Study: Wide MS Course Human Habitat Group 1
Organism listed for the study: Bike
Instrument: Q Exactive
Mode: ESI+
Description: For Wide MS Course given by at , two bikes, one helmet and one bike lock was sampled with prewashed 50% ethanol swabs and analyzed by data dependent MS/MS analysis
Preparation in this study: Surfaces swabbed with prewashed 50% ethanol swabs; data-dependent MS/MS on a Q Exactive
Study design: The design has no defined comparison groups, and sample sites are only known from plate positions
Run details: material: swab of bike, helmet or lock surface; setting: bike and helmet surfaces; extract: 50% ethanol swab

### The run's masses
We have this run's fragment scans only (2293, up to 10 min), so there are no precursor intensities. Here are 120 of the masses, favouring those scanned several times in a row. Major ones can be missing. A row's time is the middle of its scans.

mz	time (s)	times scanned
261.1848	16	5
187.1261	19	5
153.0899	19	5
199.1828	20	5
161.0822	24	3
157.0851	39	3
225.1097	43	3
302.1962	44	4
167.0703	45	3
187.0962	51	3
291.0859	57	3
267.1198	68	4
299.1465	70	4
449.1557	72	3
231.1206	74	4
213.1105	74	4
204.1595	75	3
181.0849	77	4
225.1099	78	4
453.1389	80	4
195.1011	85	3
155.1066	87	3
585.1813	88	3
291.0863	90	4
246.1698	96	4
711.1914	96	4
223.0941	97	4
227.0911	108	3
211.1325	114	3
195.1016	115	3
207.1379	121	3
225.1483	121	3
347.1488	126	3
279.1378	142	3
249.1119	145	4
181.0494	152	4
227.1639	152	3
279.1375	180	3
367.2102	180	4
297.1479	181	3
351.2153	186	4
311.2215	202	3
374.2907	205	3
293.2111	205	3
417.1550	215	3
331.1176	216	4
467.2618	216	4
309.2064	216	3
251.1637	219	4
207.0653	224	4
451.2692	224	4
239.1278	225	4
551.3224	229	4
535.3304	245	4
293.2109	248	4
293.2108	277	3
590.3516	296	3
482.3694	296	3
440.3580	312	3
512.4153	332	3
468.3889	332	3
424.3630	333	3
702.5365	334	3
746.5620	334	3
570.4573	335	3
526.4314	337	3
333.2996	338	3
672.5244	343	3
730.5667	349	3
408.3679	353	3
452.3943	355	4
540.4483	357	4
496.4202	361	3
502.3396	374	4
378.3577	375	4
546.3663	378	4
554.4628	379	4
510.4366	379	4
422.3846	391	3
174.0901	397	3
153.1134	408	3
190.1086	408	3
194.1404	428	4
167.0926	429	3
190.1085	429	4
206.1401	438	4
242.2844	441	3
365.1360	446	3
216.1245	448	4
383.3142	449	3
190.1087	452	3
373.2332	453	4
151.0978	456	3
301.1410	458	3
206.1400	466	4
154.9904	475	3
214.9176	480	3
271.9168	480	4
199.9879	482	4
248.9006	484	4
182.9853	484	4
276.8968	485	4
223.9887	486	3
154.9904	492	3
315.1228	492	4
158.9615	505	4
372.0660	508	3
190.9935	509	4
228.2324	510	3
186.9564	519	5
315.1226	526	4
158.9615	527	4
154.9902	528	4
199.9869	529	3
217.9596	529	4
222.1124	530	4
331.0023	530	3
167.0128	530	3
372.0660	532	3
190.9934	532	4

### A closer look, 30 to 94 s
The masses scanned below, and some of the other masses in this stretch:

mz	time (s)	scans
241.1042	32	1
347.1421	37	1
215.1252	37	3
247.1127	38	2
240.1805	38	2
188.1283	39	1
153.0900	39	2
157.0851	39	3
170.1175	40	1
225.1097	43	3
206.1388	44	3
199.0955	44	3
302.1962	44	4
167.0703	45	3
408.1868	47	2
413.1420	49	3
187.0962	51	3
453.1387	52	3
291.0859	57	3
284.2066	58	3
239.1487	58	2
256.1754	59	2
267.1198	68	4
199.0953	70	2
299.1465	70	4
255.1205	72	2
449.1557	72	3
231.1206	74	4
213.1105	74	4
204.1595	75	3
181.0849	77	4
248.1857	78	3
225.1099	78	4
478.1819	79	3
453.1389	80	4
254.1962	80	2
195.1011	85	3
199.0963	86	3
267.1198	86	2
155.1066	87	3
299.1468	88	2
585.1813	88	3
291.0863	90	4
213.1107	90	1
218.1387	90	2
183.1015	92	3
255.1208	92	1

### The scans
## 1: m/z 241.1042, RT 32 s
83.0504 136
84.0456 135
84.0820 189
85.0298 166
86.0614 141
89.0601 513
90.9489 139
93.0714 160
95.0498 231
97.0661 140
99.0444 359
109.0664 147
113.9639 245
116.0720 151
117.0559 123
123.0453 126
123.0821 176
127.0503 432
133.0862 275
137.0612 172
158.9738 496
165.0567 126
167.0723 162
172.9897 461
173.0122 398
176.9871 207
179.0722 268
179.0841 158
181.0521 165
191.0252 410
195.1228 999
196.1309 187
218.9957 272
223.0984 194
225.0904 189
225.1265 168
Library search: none. No confident formula. Fragments with one fitting formula: 133.0862 C6H13O3+, 99.0444 C5H7O2+, 89.0601 C4H9O2+. Commonly read as 133.0862 (polyethylene glycol unit), 89.0601 (polyethylene glycol unit), though other structures fit.

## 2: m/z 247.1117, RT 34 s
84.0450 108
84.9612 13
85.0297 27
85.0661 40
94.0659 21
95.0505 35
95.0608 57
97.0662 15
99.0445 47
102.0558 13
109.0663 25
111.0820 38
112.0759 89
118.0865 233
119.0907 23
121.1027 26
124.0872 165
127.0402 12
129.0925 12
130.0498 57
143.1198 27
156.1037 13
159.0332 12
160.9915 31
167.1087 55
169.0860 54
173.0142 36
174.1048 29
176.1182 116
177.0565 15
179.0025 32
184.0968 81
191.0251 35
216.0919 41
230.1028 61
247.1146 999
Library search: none. No confident formula. Fragments with one fitting formula: 130.0498 C5H8NO3+, 118.0865 C5H12NO2+, 112.0759 C6H10NO+, 99.0445 C5H7O2+, 95.0608 C5H7N2+, 84.0450 C4H6NO+. Commonly read as 84.0450 (glutamate or glutamine fragment), though other structures fit.

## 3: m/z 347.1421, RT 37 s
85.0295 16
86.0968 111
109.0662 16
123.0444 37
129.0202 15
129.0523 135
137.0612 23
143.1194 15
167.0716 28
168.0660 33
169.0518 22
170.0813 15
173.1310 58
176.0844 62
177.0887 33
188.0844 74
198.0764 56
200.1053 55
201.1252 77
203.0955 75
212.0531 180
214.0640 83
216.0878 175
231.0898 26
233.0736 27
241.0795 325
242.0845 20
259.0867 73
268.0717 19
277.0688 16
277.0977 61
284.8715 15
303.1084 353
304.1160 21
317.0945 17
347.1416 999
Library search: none. No confident formula. Fragments with one fitting formula: 168.0660 C8H10NO3+, 123.0444 C7H7O2+, 86.0968 C5H12N+. Commonly read as 86.0968 (leucine or isoleucine immonium), though other structures fit.

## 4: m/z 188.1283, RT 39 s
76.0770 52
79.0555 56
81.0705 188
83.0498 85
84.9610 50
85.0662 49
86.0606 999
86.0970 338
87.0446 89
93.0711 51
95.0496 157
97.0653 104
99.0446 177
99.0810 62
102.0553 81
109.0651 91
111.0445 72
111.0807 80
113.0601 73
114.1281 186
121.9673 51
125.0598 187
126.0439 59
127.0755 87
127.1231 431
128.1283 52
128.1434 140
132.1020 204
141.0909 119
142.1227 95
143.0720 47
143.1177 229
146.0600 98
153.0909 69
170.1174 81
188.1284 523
Ion formula C9H18NO3+; adduct and structure open.
Annotated peaks: m/z 81.0705 C6H9+; m/z 83.0498 C5H7O+; m/z 86.0606 C4H8NO+; m/z 86.0970 C5H12N+; m/z 87.0446 C4H7O2+; m/z 95.0496 C6H7O+; m/z 97.0653 C6H9O+ loss of C3H9NO2; m/z 99.0446 C5H7O2+ loss of C4H11NO; m/z 99.0810 C6H11O+ loss of C3H7NO2; m/z 102.0553 C4H8NO2+ loss of C5H10O; m/z 109.0651 C7H9O+; m/z 111.0445 C6H7O2+; m/z 111.0807 C7H11O+ loss of C2H7NO2; m/z 113.0601 C6H9O2+ loss of C3H9NO; m/z 114.1281 C7H16N+ loss of C2H2O3; m/z 125.0598 C7H9O2+; m/z 127.0755 C7H11O2+ loss of C2H7NO; m/z 132.1020 C6H14NO2+ loss of C3H4O; m/z 141.0909 C8H13O2+ loss of CH5NO; m/z 142.1227 C8H16NO+ loss of CH2O2; m/z 153.0909 C9H13O2+ loss of H2O + NH3; m/z 170.1174 C9H16NO2+ loss of H2O; m/z 188.1284 C9H18NO3+ precursor

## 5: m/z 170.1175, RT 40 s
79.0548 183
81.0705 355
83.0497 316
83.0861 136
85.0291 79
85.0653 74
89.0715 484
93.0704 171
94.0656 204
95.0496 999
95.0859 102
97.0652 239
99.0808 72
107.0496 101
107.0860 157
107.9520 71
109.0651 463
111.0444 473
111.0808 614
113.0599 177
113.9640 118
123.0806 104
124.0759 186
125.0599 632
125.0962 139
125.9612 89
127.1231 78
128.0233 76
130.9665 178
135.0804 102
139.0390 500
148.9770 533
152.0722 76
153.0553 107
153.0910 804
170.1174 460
Ion formula C9H16NO2+; adduct and structure open. Possibly formed in the source.
Annotated peaks: m/z 79.0548 C6H7+ loss of C3H9NO2; m/z 81.0705 C6H9+ loss of C3H7NO2; m/z 83.0497 C5H7O+ loss of C4H9NO; m/z 83.0861 C6H11+ loss of C3H5NO2; m/z 85.0291 C4H5O2+ loss of C5H11N; m/z 85.0653 C5H9O+ loss of C4H7NO; m/z 93.0704 C7H9+ loss of C2H7NO2; m/z 94.0656 C6H8N+ loss of C3H8O2; m/z 95.0496 C6H7O+ loss of C3H9NO; m/z 95.0859 C7H11+ loss of C2H5NO2; m/z 97.0652 C6H9O+ loss of C3H7NO; m/z 99.0808 C6H11O+ loss of C3H5NO; m/z 107.0496 C7H7O+; m/z 107.0860 C8H11+ loss of CH5NO2; m/z 109.0651 C7H9O+ loss of C2H7NO; m/z 111.0444 C6H7O2+ loss of C3H9N; m/z 111.0808 C7H11O+ loss of C2H5NO; m/z 113.0599 C6H9O2+ loss of C3H7N; m/z 124.0759 C7H10NO+ loss of C2H6O; m/z 125.0599 C7H9O2+ loss of C2H7N; m/z 125.0962 C8H13O+ loss of CH3NO; m/z 135.0804 C9H11O+ loss of H2O + NH3; m/z 153.0910 C9H13O2+ loss of NH3; m/z 170.1174 C9H16NO2+ precursor

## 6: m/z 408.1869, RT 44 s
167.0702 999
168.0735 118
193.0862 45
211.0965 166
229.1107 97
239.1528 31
Tentatively COc1cc(CC(O)CO)cc(OC)c1OC1OC(CO)C(O)C(O)C1O or a related isomer (C17H26O10, [M+NH4]+).
Annotated peaks: m/z 167.0702 C9H11O3+; m/z 193.0862 C11H13O3+; m/z 211.0965 C11H15O4+

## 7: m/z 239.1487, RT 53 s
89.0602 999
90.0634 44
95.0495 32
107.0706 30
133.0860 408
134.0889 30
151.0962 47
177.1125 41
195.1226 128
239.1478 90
Ion formula C10H23O6+; adduct and structure open. Possibly formed in the source.
Annotated peaks: m/z 89.0602 C4H9O2+; m/z 133.0860 C6H13O3+; m/z 151.0962 C6H15O4+ loss of C4H8O2; m/z 177.1125 C8H17O4+ loss of C2H6O2; m/z 195.1226 C8H19O5+ loss of C2H4O; m/z 239.1478 C10H23O6+ precursor

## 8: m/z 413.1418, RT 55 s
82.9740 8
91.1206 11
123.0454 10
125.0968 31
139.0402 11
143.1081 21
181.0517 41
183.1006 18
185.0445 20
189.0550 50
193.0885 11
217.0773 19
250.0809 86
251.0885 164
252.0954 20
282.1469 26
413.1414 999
Comes out with scan 6, and together they fit one molecule, C17H26O10, as [M+NH4]+ there and [M+Na]+ here. That would make the ion C17H26NaO10+.
Ranked candidates for C17H26O10 [M+Na]+: COc1cc(CC(O)CO)cc(OC)c1OC1OC(CO)C(O)C(O)C1O 48%; something else 52%
Annotated peaks: m/z 82.9740 CNaO3+; m/z 125.0968 C8H13O+; m/z 185.0445 C8H9O5+; m/z 189.0550 C11H9O3+; m/z 250.0809 C11H15NaO5+•; m/z 251.0885 C11H16NaO5+; m/z 282.1469 C15H22O5+•; m/z 413.1414 C17H26NaO10+ precursor

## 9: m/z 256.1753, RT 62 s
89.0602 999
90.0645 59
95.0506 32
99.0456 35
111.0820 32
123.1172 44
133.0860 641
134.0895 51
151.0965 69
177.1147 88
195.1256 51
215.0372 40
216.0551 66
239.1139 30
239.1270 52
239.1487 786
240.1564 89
Ion formula C10H26NO6+; adduct and structure open. Another ion of the same compound would help confirm this.
Annotated peaks: m/z 89.0602 C4H9O2+; m/z 123.1172 C9H15+; m/z 133.0860 C6H13O3+; m/z 151.0965 C6H15O4+; m/z 239.1487 C10H23O6+ loss of NH3

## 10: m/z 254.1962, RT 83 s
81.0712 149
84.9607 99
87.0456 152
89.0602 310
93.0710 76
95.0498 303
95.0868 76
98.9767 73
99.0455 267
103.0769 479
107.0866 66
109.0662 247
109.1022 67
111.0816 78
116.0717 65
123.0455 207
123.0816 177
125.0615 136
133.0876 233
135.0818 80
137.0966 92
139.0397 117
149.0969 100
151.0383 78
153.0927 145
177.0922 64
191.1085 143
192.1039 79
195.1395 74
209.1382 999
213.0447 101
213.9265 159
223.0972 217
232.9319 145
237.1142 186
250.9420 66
Tentative composition C11H28NO5+.

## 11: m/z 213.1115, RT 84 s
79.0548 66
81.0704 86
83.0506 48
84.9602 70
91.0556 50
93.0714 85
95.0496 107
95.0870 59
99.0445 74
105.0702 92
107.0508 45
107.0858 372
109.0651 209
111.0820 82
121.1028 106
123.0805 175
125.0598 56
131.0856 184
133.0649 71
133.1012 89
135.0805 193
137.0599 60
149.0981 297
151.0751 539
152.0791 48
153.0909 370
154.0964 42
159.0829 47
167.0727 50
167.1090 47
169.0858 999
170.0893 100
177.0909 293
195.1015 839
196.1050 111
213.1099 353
Tentative composition C11H17O4+. A better scan would help confirm this.
Annotated peaks: m/z 79.0548 C6H7+; m/z 81.0704 C6H9+; m/z 95.0496 C6H7O+; m/z 99.0445 C5H7O2+; m/z 105.0702 C8H9+; m/z 107.0858 C8H11+; m/z 109.0651 C7H9O+; m/z 125.0598 C7H9O2+ loss of C4H8O2; m/z 131.0856 C10H11+; m/z 133.0649 C9H9O+; m/z 133.1012 C10H13+ loss of CH4O4; m/z 135.0805 C9H11O+ loss of C2H6O3; m/z 137.0599 C8H9O2+ loss of C3H8O2; m/z 151.0751 C9H11O2+ loss of C2H6O2; m/z 153.0909 C9H13O2+ loss of C2H4O2; m/z 169.0858 C9H13O3+ loss of C2H4O; m/z 177.0909 C11H13O2+ loss of 2 H2O; m/z 195.1015 C11H15O3+ loss of H2O; m/z 213.1099 C11H17O4+ precursor

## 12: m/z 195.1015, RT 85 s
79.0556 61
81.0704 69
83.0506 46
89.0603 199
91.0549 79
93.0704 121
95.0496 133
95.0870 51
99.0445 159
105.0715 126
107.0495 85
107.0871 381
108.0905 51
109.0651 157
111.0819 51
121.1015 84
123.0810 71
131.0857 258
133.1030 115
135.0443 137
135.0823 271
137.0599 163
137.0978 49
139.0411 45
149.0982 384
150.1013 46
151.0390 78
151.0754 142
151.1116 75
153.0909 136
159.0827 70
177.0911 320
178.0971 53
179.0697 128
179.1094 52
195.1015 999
Ion formula C11H15O3+; adduct and structure open.
Annotated peaks: m/z 81.0704 C6H9+; m/z 91.0549 C7H7+; m/z 93.0704 C7H9+; m/z 95.0496 C6H7O+; m/z 99.0445 C5H7O2+ loss of C6H8O; m/z 107.0495 C7H7O+ loss of C4H8O2; m/z 109.0651 C7H9O+ loss of C4H6O2; m/z 121.1015 C9H13+ loss of C2H2O3; m/z 131.0857 C10H11+ loss of CH2O2 + H2O; m/z 135.0443 C8H7O2+ loss of C3H8O; m/z 137.0599 C8H9O2+ loss of C3H6O; m/z 151.0390 C8H7O3+ loss of C3H8; m/z 151.0754 C9H11O2+ loss of C2H4O; m/z 151.1116 C10H15O+ loss of CO2; m/z 153.0909 C9H13O2+ loss of C2H2O; m/z 177.0911 C11H13O2+ loss of H2O; m/z 179.0697 C10H11O3+ loss of CH4; m/z 195.1015 C11H15O3+ precursor

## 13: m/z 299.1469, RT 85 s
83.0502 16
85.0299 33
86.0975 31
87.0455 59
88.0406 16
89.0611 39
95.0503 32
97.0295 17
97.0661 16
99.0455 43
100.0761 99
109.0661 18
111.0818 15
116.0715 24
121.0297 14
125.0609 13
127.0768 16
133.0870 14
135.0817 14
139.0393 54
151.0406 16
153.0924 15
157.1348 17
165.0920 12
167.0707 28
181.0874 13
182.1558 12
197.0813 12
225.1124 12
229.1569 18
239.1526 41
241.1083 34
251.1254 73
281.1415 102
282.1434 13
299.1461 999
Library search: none. No confident formula. Fragments with one fitting formula: 100.0761 C5H10NO+.

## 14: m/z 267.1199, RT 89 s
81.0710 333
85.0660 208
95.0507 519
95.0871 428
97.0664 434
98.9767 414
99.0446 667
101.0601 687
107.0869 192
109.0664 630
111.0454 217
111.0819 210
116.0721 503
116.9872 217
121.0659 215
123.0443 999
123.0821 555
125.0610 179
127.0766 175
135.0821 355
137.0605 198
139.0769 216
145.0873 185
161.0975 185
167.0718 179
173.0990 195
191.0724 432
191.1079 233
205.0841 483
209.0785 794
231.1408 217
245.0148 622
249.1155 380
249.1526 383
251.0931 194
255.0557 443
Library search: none. No confident formula. Fragments with one fitting formula: 101.0601 C5H9O2+, 99.0446 C5H7O2+.

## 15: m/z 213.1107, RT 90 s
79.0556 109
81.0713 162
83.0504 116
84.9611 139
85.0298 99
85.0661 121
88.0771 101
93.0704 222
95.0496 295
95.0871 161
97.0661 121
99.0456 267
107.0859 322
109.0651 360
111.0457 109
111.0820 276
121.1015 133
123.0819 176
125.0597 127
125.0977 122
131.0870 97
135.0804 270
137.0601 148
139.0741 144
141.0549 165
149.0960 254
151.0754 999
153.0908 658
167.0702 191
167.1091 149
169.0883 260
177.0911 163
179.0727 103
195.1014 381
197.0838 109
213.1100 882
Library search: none. No confident formula. Mass differences fit H2O to 195.1014, C2H6O to 167.0702, C2H4O2 to 153.0908, CH2O2 + H2O to 149.0960. Fragments with one fitting formula: 149.0960 C10H13O+, 141.0549 C7H9O3+, 137.0601 C8H9O2+, 135.0804 C9H11O+, 125.0597 C7H9O2+, 121.1015 C9H13+, 109.0651 C7H9O+, 107.0859 C8H11+, 95.0496 C6H7O+, 93.0704 C7H9+.

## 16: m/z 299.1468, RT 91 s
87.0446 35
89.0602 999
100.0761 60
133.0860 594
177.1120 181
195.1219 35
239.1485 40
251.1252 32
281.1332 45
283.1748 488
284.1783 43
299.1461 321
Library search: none. No confident formula. Fragments with one fitting formula: 133.0860 C6H13O3+, 100.0761 C5H10NO+, 89.0602 C4H9O2+. Commonly read as 133.0860 (polyethylene glycol unit), 89.0602 (polyethylene glycol unit), though other structures fit.

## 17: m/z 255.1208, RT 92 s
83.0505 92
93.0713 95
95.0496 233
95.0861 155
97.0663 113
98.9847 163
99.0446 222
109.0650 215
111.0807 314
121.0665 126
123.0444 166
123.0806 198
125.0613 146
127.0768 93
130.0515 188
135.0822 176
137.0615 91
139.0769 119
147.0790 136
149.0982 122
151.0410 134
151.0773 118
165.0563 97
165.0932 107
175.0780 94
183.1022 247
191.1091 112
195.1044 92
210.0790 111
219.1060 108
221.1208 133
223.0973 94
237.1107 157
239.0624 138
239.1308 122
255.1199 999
Tentative composition C11H20NaO5+. Another ion of the same compound would help confirm this.

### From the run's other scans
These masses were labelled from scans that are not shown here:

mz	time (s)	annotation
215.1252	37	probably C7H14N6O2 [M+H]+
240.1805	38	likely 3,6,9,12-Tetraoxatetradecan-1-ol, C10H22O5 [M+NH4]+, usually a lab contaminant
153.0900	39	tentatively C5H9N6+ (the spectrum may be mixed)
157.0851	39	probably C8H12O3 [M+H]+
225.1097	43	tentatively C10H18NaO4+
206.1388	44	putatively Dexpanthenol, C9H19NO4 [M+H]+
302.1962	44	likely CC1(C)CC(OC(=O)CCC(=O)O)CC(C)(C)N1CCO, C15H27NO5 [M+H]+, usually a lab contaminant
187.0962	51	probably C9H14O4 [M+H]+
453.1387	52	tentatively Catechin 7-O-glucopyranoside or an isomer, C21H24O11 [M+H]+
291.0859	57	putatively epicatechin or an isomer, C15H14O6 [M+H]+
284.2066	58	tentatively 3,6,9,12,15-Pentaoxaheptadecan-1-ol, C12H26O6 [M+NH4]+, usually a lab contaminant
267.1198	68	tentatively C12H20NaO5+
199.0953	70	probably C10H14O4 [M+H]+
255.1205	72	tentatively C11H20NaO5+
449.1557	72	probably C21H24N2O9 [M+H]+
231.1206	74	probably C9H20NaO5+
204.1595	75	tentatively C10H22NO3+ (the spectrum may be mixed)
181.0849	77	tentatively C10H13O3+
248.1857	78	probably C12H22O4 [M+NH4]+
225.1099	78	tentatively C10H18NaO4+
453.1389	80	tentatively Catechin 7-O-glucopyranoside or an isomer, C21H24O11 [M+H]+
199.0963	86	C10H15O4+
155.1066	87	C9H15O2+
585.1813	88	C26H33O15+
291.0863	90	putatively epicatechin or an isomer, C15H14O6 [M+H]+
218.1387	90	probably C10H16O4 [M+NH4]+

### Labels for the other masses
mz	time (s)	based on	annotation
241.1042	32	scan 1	not assigned
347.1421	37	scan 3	not assigned
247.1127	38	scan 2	not assigned
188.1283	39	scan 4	C9H18NO3+
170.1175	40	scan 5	C9H16NO2+
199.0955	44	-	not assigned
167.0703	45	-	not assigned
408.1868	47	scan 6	tentatively COc1cc(CC(O)CO)cc(OC)c1OC1OC(CO)C(O)C(O)C1O or an isomer, C17H26O10 [M+NH4]+
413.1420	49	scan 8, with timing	probably [M+Na]+ of the molecule that gives 408.1868 (tentatively COc1cc(CC(O)CO)cc(OC)c1OC1OC(CO)C(O)C(O)C1O or an isomer)
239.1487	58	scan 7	C10H23O6+
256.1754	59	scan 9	probably C10H26NO6+
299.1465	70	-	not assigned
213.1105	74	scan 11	tentatively C11H17O4+
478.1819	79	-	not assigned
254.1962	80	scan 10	tentatively C11H28NO5+
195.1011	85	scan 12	C11H15O3+
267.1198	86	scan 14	not assigned
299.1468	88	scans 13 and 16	not assigned
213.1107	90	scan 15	not assigned
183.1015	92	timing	probably [M+H-H2O]+ of the molecule that gives 218.1387 (C10H16O4)
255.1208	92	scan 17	tentatively C11H20NaO5+

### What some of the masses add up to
- At 47 s, 2 masses probably come from one molecule, tentatively COc1cc(CC(O)CO)cc(OC)c1OC1OC(CO)C(O)C(O)C1O or an isomer (C17H26O10): 408.1868 [M+NH4]+ and 413.1420 [M+Na]+.
- At 90 s, 2 masses probably come from one molecule, C10H16O4: 218.1387 [M+NH4]+ and 183.1015 [M+H-H2O]+.